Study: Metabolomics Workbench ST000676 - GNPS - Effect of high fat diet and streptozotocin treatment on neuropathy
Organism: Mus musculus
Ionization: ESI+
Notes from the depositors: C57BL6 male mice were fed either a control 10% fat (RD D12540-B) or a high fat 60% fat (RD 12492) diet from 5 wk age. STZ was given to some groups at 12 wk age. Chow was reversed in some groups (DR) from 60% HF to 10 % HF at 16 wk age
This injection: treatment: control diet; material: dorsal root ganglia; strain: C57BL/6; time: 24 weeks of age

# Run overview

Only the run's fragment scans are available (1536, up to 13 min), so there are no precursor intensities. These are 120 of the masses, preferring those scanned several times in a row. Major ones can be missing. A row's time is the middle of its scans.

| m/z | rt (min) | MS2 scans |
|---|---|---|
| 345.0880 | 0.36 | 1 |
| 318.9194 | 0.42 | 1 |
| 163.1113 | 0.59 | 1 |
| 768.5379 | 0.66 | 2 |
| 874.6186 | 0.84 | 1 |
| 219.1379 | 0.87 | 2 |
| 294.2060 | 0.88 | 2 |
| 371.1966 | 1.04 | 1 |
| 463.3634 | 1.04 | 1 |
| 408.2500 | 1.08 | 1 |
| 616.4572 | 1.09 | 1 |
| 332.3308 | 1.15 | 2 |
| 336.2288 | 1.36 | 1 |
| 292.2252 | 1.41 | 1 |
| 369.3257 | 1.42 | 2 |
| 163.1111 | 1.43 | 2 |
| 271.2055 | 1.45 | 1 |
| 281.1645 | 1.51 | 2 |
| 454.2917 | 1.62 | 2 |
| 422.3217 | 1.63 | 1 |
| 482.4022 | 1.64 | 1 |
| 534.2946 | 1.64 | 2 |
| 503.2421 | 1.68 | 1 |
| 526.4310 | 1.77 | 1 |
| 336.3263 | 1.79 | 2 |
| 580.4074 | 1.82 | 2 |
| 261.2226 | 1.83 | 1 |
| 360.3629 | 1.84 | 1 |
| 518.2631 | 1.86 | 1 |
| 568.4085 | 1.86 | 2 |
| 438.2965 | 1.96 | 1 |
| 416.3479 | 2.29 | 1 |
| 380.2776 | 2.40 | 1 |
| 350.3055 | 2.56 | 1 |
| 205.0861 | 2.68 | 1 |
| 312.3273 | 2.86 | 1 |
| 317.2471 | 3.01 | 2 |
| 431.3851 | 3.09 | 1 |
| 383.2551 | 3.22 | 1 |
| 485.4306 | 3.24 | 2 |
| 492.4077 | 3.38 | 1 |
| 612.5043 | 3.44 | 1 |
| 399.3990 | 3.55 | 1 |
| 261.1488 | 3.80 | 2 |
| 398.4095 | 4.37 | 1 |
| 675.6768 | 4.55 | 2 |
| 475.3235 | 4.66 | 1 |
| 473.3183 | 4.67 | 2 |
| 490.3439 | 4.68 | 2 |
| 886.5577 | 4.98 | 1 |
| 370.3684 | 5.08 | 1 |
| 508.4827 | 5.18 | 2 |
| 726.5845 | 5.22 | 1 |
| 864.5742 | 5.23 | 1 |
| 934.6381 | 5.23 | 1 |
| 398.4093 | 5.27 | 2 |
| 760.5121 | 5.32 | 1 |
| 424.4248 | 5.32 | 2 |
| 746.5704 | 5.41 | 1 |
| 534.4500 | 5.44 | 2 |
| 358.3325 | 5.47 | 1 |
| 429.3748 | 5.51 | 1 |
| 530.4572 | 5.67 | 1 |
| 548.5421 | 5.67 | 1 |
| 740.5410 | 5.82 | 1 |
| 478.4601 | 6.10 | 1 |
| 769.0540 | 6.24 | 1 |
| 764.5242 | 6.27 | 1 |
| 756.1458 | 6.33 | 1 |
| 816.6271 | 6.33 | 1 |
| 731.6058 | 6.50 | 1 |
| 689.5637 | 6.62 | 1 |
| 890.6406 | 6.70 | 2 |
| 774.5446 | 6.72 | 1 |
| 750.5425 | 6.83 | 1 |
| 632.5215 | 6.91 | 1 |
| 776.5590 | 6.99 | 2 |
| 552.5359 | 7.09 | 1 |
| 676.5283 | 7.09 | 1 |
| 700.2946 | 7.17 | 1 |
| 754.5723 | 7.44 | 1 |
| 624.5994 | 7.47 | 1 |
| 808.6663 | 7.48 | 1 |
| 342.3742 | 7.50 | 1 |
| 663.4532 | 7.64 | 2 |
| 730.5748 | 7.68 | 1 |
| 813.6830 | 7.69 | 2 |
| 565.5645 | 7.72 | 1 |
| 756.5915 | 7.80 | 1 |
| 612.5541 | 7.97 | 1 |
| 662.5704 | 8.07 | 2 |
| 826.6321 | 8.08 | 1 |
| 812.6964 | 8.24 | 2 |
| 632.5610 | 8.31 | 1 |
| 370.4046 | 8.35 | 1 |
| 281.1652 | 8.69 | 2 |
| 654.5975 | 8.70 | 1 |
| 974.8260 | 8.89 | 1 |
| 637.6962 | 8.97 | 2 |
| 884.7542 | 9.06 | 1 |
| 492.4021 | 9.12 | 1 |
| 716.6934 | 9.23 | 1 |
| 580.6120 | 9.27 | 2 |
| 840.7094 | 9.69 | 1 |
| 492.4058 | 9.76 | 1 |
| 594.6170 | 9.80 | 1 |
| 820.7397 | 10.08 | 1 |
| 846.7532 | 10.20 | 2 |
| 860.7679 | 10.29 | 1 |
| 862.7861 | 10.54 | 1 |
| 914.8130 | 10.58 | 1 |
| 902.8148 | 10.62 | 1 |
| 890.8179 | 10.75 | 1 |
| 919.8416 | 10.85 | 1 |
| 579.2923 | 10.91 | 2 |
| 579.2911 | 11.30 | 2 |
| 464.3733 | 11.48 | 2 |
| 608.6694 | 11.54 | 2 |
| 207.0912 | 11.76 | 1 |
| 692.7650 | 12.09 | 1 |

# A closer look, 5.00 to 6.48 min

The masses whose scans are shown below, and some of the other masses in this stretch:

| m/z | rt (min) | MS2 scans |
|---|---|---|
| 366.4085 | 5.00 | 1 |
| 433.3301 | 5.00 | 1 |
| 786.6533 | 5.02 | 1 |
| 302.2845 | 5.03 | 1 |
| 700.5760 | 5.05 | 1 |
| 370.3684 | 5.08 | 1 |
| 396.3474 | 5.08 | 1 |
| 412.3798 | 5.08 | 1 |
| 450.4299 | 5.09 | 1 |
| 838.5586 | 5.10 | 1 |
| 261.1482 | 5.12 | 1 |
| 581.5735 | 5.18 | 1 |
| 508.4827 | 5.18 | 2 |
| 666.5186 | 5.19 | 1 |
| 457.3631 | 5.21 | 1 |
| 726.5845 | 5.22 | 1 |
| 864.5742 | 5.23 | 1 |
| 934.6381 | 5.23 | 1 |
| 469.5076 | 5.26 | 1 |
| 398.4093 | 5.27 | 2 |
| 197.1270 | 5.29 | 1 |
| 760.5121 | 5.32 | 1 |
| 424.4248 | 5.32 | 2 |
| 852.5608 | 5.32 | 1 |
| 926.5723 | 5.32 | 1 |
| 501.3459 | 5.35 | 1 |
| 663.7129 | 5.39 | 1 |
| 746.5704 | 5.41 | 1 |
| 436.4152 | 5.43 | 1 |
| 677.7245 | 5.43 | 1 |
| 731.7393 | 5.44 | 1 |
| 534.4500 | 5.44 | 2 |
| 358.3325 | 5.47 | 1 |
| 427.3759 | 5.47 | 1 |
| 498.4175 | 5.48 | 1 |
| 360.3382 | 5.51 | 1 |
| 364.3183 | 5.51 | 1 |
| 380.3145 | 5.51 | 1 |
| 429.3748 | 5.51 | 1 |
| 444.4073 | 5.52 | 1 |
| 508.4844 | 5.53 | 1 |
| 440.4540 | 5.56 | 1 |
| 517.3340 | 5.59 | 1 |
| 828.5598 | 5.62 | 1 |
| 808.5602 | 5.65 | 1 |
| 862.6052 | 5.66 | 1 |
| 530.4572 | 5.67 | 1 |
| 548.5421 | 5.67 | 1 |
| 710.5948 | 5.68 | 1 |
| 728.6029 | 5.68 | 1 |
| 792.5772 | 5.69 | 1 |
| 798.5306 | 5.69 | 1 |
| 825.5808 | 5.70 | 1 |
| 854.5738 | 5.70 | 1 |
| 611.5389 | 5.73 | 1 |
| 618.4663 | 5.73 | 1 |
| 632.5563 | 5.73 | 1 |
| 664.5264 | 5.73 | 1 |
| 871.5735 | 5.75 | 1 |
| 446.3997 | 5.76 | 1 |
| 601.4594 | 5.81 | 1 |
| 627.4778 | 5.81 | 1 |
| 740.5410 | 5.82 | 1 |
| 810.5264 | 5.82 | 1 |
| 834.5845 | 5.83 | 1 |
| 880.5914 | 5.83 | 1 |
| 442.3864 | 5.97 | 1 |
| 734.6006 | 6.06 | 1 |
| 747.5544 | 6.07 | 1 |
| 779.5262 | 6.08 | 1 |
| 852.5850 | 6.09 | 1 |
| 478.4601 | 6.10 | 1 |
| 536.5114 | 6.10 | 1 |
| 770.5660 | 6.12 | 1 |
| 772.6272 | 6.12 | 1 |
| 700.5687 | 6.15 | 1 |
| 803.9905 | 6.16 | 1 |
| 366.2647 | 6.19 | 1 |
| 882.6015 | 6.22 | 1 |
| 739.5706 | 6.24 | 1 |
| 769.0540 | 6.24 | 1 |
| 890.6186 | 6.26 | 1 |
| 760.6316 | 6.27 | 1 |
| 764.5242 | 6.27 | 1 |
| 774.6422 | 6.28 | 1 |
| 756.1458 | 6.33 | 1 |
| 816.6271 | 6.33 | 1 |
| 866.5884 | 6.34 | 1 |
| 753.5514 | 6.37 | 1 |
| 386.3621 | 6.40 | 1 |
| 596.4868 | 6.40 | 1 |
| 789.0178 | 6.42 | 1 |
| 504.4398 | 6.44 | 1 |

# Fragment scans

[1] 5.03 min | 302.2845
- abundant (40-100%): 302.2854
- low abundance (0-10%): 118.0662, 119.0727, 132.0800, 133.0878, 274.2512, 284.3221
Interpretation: C21H36N+ fits the precursor's mass; [M+H]+ of C21H35N. Structure not assigned.
Peaks: m/z 302.2854 precursor; m/z 274.2512 C19H32N+ (C2H4 lost); m/z 132.0800 C9H10N+; m/z 118.0662 C8H8N+

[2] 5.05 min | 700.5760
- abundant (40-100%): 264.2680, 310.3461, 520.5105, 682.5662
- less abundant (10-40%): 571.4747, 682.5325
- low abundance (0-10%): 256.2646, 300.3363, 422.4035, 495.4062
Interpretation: C40H78NO8+; most likely C40H77NO8 as [M+H]+. No structure assigned. Estimated probability 0.84. Class: Sphingolipids.
Peaks: m/z 682.5662 C40H76NO7+ (H2O lost); m/z 571.4747 C37H63O4+; m/z 520.5105 C34H66NO2+; m/z 495.4062 C30H55O5+; m/z 310.3461 C21H44N+; m/z 264.2680 C18H34N+; m/z 256.2646 C16H34NO+

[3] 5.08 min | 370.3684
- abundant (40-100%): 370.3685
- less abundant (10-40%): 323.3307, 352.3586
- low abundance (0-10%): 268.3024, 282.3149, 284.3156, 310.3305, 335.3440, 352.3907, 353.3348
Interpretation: Best ion formula, uncertain: C23H48NO2+. A better scan would help confirm this. Estimated probability 0.74.
Peaks: m/z 370.3685 precursor; m/z 352.3586 C23H46NO+ (H2O lost); m/z 323.3307 C22H43O+ (CH5NO lost); m/z 282.3149 C19H40N+ (C4H8O2 lost)

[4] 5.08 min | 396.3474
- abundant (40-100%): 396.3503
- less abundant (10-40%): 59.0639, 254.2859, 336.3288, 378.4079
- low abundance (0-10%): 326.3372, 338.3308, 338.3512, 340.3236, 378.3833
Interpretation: Best ion formula, uncertain: C24H46NO3+.

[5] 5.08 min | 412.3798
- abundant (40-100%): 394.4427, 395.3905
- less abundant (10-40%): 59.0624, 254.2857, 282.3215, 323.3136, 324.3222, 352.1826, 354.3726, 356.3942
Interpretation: Unassigned.

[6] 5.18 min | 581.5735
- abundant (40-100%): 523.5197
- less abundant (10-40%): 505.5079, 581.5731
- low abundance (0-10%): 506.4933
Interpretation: Formula candidates: C40H73N2+ 0.08.

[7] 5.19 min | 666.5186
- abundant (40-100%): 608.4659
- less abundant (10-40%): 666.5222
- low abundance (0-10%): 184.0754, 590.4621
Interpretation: Formula candidates: C34H73N3O7P+ 0.22.

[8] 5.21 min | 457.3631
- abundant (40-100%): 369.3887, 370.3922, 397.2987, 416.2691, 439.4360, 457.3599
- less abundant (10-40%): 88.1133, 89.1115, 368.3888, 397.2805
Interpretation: Best ion formula, uncertain: C30H49O3+. A better scan would help confirm this.

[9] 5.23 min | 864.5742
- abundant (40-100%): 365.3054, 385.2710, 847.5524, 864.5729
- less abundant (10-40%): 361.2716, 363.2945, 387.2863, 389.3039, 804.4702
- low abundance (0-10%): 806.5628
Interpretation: The ion is C48H83NO10P+. Estimated probability 0.91. Class: Glycerophospholipids.
Peaks: m/z 864.5729 precursor; m/z 847.5524 C48H80O10P+ (NH3 lost); m/z 389.3039 C25H41O3+; m/z 365.3054 C23H41O3+; m/z 361.2716 C23H37O3+

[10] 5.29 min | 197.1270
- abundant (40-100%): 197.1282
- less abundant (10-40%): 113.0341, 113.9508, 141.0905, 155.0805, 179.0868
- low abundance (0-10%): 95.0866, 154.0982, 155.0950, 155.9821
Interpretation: Precursor loses C3H6 to 155.0805. By mass alone: 113.0341 C4H5N2O2+.

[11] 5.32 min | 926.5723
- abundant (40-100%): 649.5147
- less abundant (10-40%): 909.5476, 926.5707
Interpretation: C49H85NO13P+; most likely C49H81O13P as [M+NH4]+. No structure assigned. Estimated probability 1.00. Class: Glycerophospholipids.
Peaks: m/z 926.5707 precursor; m/z 909.5476 C49H82O13P+ (NH3 lost)

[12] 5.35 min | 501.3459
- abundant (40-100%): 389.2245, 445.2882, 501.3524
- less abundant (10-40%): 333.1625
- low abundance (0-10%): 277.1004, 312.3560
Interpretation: C31H50O3P+; most likely C31H49O3P as [M+H]+. No structure assigned. Estimated probability 0.97. Class: Benzene and substituted derivatives.
Peaks: m/z 501.3524 precursor; m/z 445.2882 C27H42O3P+ (C4H8 lost); m/z 389.2245 C23H34O3P+; m/z 333.1625 C19H26O3P+; m/z 277.1004 C15H18O3P+

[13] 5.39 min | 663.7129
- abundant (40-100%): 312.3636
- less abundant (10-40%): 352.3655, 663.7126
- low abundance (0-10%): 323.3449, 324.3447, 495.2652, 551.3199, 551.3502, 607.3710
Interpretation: Formula candidates: C44H91N2O+ 0.16.

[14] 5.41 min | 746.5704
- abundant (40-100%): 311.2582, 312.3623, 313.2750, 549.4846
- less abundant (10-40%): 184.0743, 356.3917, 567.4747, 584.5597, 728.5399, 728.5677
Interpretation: Best ion formula, uncertain: C41H81NO8P+. Estimated probability 0.76. Class: Glycerophospholipids.
Peaks: m/z 584.5597 C36H74NO4+; m/z 549.4846 C35H65O4+; m/z 356.3917 C23H50NO+; m/z 313.2750 C19H37O3+; m/z 312.3623 C21H46N+; m/z 311.2582 C19H35O3+

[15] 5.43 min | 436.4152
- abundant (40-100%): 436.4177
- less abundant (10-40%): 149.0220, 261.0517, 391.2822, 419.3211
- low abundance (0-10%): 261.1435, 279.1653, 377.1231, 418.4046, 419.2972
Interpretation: Precursor loses H2O to 418.4046.

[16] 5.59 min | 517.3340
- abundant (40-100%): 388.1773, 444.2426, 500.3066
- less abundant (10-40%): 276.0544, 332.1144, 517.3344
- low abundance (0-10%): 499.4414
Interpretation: Precursor loses NH3 to 500.3066. Formula candidates: C26H49N2O6S+ 0.10.

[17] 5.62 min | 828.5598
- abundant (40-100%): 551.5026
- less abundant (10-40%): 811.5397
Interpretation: Lipid: PI 32:0 (C41H79O13P, [M+NH4]+). Only the total of carbons and double bonds is known.
Peaks: m/z 811.5397 C41H80O13P+ (NH3 lost); m/z 551.5026 C35H67O4+

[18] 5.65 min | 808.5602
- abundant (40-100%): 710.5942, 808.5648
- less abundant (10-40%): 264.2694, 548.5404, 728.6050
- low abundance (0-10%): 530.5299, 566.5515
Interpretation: C42H82NO11S+; most likely C42H81NO11S as [M+H]+. No structure assigned. Estimated probability 0.97. Class: Sphingolipids.
Ranked candidates for C42H81NO11S [M+H]+: CCCCCCCCCCCCCC=CC(O)C(COC1OC(CO)C(OS(=O)(=O)O)C(O)C1O)NC(=O)CCCCCCCCCCCCCCCCC (0.23); CCCCCC=CC(O)C(COC1OC(CO)C(O)C(OSOOO)C1O)NC(=O)CCCCCCCCCCCCCCCCCCCCCCCCC (0.04); something else (0.73)
Peaks: m/z 808.5648 precursor; m/z 728.6050 C42H82NO8+ (SO3 lost); m/z 710.5942 C42H80NO7+ (H2O4S lost); m/z 566.5515 C36H72NO3+; m/z 548.5404 C36H70NO2+; m/z 530.5299 C36H68NO+; m/z 264.2694 C18H34N+

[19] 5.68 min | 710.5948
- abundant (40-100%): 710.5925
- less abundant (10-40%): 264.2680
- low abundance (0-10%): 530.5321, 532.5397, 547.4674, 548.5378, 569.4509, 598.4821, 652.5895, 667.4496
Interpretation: C42H80NO7+; most likely C42H81NO8 as [M+H-H2O]+. No structure assigned. Estimated probability 0.99.
Peaks: m/z 710.5925 precursor; m/z 652.5895 C40H78NO5+ (C2H2O2 lost); m/z 548.5378 C36H70NO2+; m/z 530.5321 C36H68NO+; m/z 264.2680 C18H34N+

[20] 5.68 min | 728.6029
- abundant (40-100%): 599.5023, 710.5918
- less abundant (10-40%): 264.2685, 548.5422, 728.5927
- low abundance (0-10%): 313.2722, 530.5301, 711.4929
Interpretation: Appears at about the same time as scan 19, and the two masses fit one molecule, C42H81NO8, as [M+H-H2O]+ there and [M+H]+ here. The ion is then C42H82NO8+.
Peaks: m/z 710.5918 C42H80NO7+ (H2O lost); m/z 599.5023 C39H67O4+; m/z 548.5422 C36H70NO2+; m/z 530.5301 C36H68NO+; m/z 313.2722 C19H37O3+; m/z 264.2685 C18H34N+

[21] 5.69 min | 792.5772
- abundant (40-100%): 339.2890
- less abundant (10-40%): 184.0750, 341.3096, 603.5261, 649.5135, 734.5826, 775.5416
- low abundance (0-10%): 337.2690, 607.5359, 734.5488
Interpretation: The ion is C42H83NO10P+. Estimated probability 1.00. Class: Glycerophospholipids.
Peaks: m/z 649.5135 C36H74O7P+; m/z 339.2890 C21H39O3+; m/z 184.0750 C12H10NO+

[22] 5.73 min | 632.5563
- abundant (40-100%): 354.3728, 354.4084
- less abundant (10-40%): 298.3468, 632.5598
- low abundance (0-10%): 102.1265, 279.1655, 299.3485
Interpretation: By mass alone: 102.1265 C6H16N+. Formula candidates: C40H74NO4+ 0.20.

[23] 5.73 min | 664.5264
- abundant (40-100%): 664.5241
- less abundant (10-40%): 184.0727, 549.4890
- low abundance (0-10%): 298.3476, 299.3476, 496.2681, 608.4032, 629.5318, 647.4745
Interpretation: [M+H]+ of PC O-28:0, C36H74NO7P (rule-based lipid annotation).
Peaks: m/z 664.5241 precursor; m/z 549.4890 C35H65O4+; m/z 298.3476 C20H44N+; m/z 184.0727 C5H15NO4P+

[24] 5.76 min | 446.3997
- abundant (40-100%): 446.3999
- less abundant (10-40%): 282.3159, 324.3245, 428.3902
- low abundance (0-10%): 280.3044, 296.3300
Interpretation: The ion is C29H52NO2+. Estimated probability 0.99.
Peaks: m/z 446.3999 precursor; m/z 428.3902 C29H50NO+ (H2O lost); m/z 324.3245 C21H42NO+; m/z 296.3300 C20H42N+; m/z 282.3159 C19H40N+

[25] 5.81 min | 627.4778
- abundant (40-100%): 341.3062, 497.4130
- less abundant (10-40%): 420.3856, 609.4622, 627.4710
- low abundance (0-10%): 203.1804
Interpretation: Best ion formula, uncertain: C35H67N2O5S+. Estimated probability 0.65.
Ranked candidates for C35H66N2O5S [M+H]+: CCCCCCCCC=CCCCCCCCCCCCCCC(=O)SCCNC(=O)CCNC(=O)C(O)C(C)(C)CO (in silico) (0.18); something else (0.82)
Peaks: m/z 627.4710 precursor; m/z 609.4622 C35H65N2O4S+ (H2O lost); m/z 420.3856 C27H50NO2+; m/z 341.3062 C21H41O3+; m/z 203.1804 C15H23+

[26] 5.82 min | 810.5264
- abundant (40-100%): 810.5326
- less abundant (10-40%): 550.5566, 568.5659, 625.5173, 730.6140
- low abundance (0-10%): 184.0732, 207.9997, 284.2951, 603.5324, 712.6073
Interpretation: [M+H]+ of PS 38:5, C44H76NO10P (rule-based lipid annotation).
Peaks: m/z 810.5326 precursor; m/z 603.5324 C39H71O4+; m/z 550.5566 C36H72NO2+; m/z 284.2951 C18H38NO+; m/z 207.9997 C5H7NO6P+

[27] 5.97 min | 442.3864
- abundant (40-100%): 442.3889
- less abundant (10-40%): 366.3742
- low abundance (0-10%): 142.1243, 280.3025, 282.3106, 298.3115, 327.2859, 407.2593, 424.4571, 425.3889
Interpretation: Formula candidates: C26H52NO4+ 0.24.

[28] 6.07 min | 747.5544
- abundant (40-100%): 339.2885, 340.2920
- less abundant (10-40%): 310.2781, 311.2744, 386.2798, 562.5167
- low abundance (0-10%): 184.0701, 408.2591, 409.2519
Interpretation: Best ion formula, uncertain: C41H80O9P+. Estimated probability 0.81. Class: Glycerophospholipids.
Peaks: m/z 339.2885 C21H39O3+; m/z 311.2744 C23H35+

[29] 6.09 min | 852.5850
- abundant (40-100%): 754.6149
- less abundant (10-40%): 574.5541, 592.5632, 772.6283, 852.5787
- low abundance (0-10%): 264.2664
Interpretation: C44H86NO12S+; most likely C44H85NO12S as [M+H]+. No structure assigned. Estimated probability 0.96. Class: Sphingolipids.
Peaks: m/z 852.5787 precursor; m/z 772.6283 C44H86NO9+ (SO3 lost); m/z 754.6149 C44H84NO8+ (H2O4S lost); m/z 592.5632 C38H74NO3+; m/z 574.5541 C38H72NO2+

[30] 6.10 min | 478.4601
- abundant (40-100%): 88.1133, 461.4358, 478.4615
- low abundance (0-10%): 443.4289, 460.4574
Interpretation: The ion is best explained as C31H60NO2+.
Peaks: m/z 478.4615 precursor; m/z 461.4358 C31H57O2+ (NH3 lost); m/z 88.1133 C5H14N+

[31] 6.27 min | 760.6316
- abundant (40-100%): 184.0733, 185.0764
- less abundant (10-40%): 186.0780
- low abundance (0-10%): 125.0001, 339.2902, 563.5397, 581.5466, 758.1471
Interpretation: Best ion formula, uncertain: C42H87N3O6P+. Another ion of the same compound would help confirm this. Estimated probability 0.51.
Peaks: m/z 125.0001 C2H6O4P+

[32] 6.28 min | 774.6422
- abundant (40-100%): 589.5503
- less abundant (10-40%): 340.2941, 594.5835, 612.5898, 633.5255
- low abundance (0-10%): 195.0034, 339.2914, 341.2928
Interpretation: Precursor loses C6H10O5 to 612.5898, C6H12O6 to 594.5835.

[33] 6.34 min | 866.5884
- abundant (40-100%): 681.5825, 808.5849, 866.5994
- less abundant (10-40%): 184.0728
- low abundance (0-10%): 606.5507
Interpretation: phosphatidylserine; PS 42:5; C48H84NO10P; [M+H]+.
Peaks: m/z 866.5994 precursor; m/z 808.5849 C46H83NO8P+ (C2H2O2 lost)

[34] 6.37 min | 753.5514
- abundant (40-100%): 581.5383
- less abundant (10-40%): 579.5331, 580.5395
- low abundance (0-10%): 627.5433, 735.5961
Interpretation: Best ion formula, uncertain: C40H80O10P+.

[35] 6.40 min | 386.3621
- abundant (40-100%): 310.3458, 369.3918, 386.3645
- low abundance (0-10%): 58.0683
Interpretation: The ion is C23H48NO3+. Estimated probability 0.98.
Peaks: m/z 386.3645 precursor; m/z 310.3458 C21H44N+ (C2H4O3 lost)

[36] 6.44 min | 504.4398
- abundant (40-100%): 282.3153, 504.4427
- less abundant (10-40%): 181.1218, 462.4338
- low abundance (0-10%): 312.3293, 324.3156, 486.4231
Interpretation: Formula candidates: C32H58NO3+ 0.81. Assuming C32H58NO3+: assigned product ions: 462.4338 C30H56NO2+, 282.3153 C19H40N+, 181.1218 C11H17O2+.

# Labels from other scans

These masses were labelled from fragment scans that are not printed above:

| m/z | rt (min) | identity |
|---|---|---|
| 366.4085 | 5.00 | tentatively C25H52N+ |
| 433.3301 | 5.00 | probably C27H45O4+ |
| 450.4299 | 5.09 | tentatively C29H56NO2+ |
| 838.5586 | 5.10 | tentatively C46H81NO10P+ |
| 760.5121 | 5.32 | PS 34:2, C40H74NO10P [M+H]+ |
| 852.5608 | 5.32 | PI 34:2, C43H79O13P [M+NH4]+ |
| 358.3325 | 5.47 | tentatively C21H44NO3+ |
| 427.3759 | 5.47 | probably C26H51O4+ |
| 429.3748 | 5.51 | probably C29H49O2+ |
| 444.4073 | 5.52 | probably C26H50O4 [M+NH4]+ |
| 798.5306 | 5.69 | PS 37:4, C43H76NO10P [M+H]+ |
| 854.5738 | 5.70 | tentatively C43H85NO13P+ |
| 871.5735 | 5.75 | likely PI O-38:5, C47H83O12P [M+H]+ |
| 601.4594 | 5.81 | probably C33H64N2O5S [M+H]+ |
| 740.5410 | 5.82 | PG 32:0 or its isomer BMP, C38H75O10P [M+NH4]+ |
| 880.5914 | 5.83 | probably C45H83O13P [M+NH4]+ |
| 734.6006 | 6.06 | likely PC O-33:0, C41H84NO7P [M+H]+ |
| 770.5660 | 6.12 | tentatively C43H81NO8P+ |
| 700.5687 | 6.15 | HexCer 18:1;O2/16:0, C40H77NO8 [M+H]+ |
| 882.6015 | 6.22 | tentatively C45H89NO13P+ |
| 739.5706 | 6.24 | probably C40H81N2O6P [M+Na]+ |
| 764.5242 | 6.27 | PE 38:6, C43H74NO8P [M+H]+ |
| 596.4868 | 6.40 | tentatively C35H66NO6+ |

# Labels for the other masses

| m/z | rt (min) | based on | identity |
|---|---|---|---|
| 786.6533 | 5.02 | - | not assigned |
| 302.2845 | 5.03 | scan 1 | probably C21H35N [M+H]+ |
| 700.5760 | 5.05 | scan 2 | probably C40H77NO8 [M+H]+ |
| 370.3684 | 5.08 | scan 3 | tentatively C23H48NO2+ |
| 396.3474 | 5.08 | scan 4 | tentatively C24H46NO3+ |
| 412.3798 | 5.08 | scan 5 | not assigned |
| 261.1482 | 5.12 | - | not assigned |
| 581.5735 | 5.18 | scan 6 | not assigned |
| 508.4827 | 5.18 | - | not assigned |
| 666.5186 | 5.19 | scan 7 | not assigned |
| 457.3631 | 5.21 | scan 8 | tentatively C30H49O3+ |
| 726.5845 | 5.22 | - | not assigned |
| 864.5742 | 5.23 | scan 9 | C48H83NO10P+ |
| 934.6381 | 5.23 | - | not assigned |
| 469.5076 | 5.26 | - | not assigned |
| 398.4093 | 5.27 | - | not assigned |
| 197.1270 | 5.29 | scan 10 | not assigned |
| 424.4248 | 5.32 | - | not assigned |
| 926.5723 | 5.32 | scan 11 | probably C49H81O13P [M+NH4]+ |
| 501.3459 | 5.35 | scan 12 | probably C31H49O3P [M+H]+ |
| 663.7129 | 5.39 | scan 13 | not assigned |
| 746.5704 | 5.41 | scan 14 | tentatively C41H81NO8P+ |
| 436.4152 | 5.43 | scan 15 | not assigned |
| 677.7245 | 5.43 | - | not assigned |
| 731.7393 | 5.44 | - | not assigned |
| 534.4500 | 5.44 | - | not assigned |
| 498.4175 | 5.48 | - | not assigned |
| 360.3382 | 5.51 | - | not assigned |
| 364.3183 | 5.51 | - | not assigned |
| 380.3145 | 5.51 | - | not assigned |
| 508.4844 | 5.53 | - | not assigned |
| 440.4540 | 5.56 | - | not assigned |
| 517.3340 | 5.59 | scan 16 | not assigned |
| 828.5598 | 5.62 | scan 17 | PI 32:0, C41H79O13P [M+NH4]+ |
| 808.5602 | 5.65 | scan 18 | probably C42H81NO11S [M+H]+ |
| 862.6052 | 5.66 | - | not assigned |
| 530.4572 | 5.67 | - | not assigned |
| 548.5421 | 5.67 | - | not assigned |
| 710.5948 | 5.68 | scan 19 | probably C42H81NO8 [M+H-H2O]+ |
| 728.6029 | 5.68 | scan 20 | C42H82NO8+ |
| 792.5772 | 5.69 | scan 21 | C42H83NO10P+ |
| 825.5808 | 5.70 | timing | probably [M+NH4]+ of the molecule that gives 808.5602 (C42H81NO11S) |
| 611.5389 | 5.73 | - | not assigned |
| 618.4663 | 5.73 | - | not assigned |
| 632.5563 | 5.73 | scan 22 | not assigned |
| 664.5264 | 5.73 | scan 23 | PC O-28:0, C36H74NO7P [M+H]+ |
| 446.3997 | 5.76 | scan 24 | C29H52NO2+ |
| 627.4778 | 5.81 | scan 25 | tentatively C35H67N2O5S+ |
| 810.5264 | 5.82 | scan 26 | PS 38:5, C44H76NO10P [M+H]+ |
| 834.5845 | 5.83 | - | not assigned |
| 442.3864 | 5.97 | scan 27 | not assigned |
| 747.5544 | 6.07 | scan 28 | tentatively C41H80O9P+ |
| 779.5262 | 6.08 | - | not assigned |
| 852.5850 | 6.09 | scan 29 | probably C44H85NO12S [M+H]+ |
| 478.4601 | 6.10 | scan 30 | C31H60NO2+ |
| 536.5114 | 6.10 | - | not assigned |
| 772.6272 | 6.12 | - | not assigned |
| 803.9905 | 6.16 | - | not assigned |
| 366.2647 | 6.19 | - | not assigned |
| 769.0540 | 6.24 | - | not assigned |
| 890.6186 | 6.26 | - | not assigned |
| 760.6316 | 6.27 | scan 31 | tentatively C42H87N3O6P+ |
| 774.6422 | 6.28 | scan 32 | not assigned |
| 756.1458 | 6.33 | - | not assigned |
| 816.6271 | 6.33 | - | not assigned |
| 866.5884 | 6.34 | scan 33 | PS 42:5, C48H84NO10P [M+H]+ |
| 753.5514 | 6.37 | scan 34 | perhaps an isotope peak of C40H80O10P+ |
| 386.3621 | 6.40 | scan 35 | C23H48NO3+ |
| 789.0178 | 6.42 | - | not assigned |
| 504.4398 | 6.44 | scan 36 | not assigned |

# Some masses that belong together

- At 5.65 min, 2 masses probably come from one molecule, C42H81NO11S: 808.5602 [M+H]+ and 825.5808 [M+NH4]+.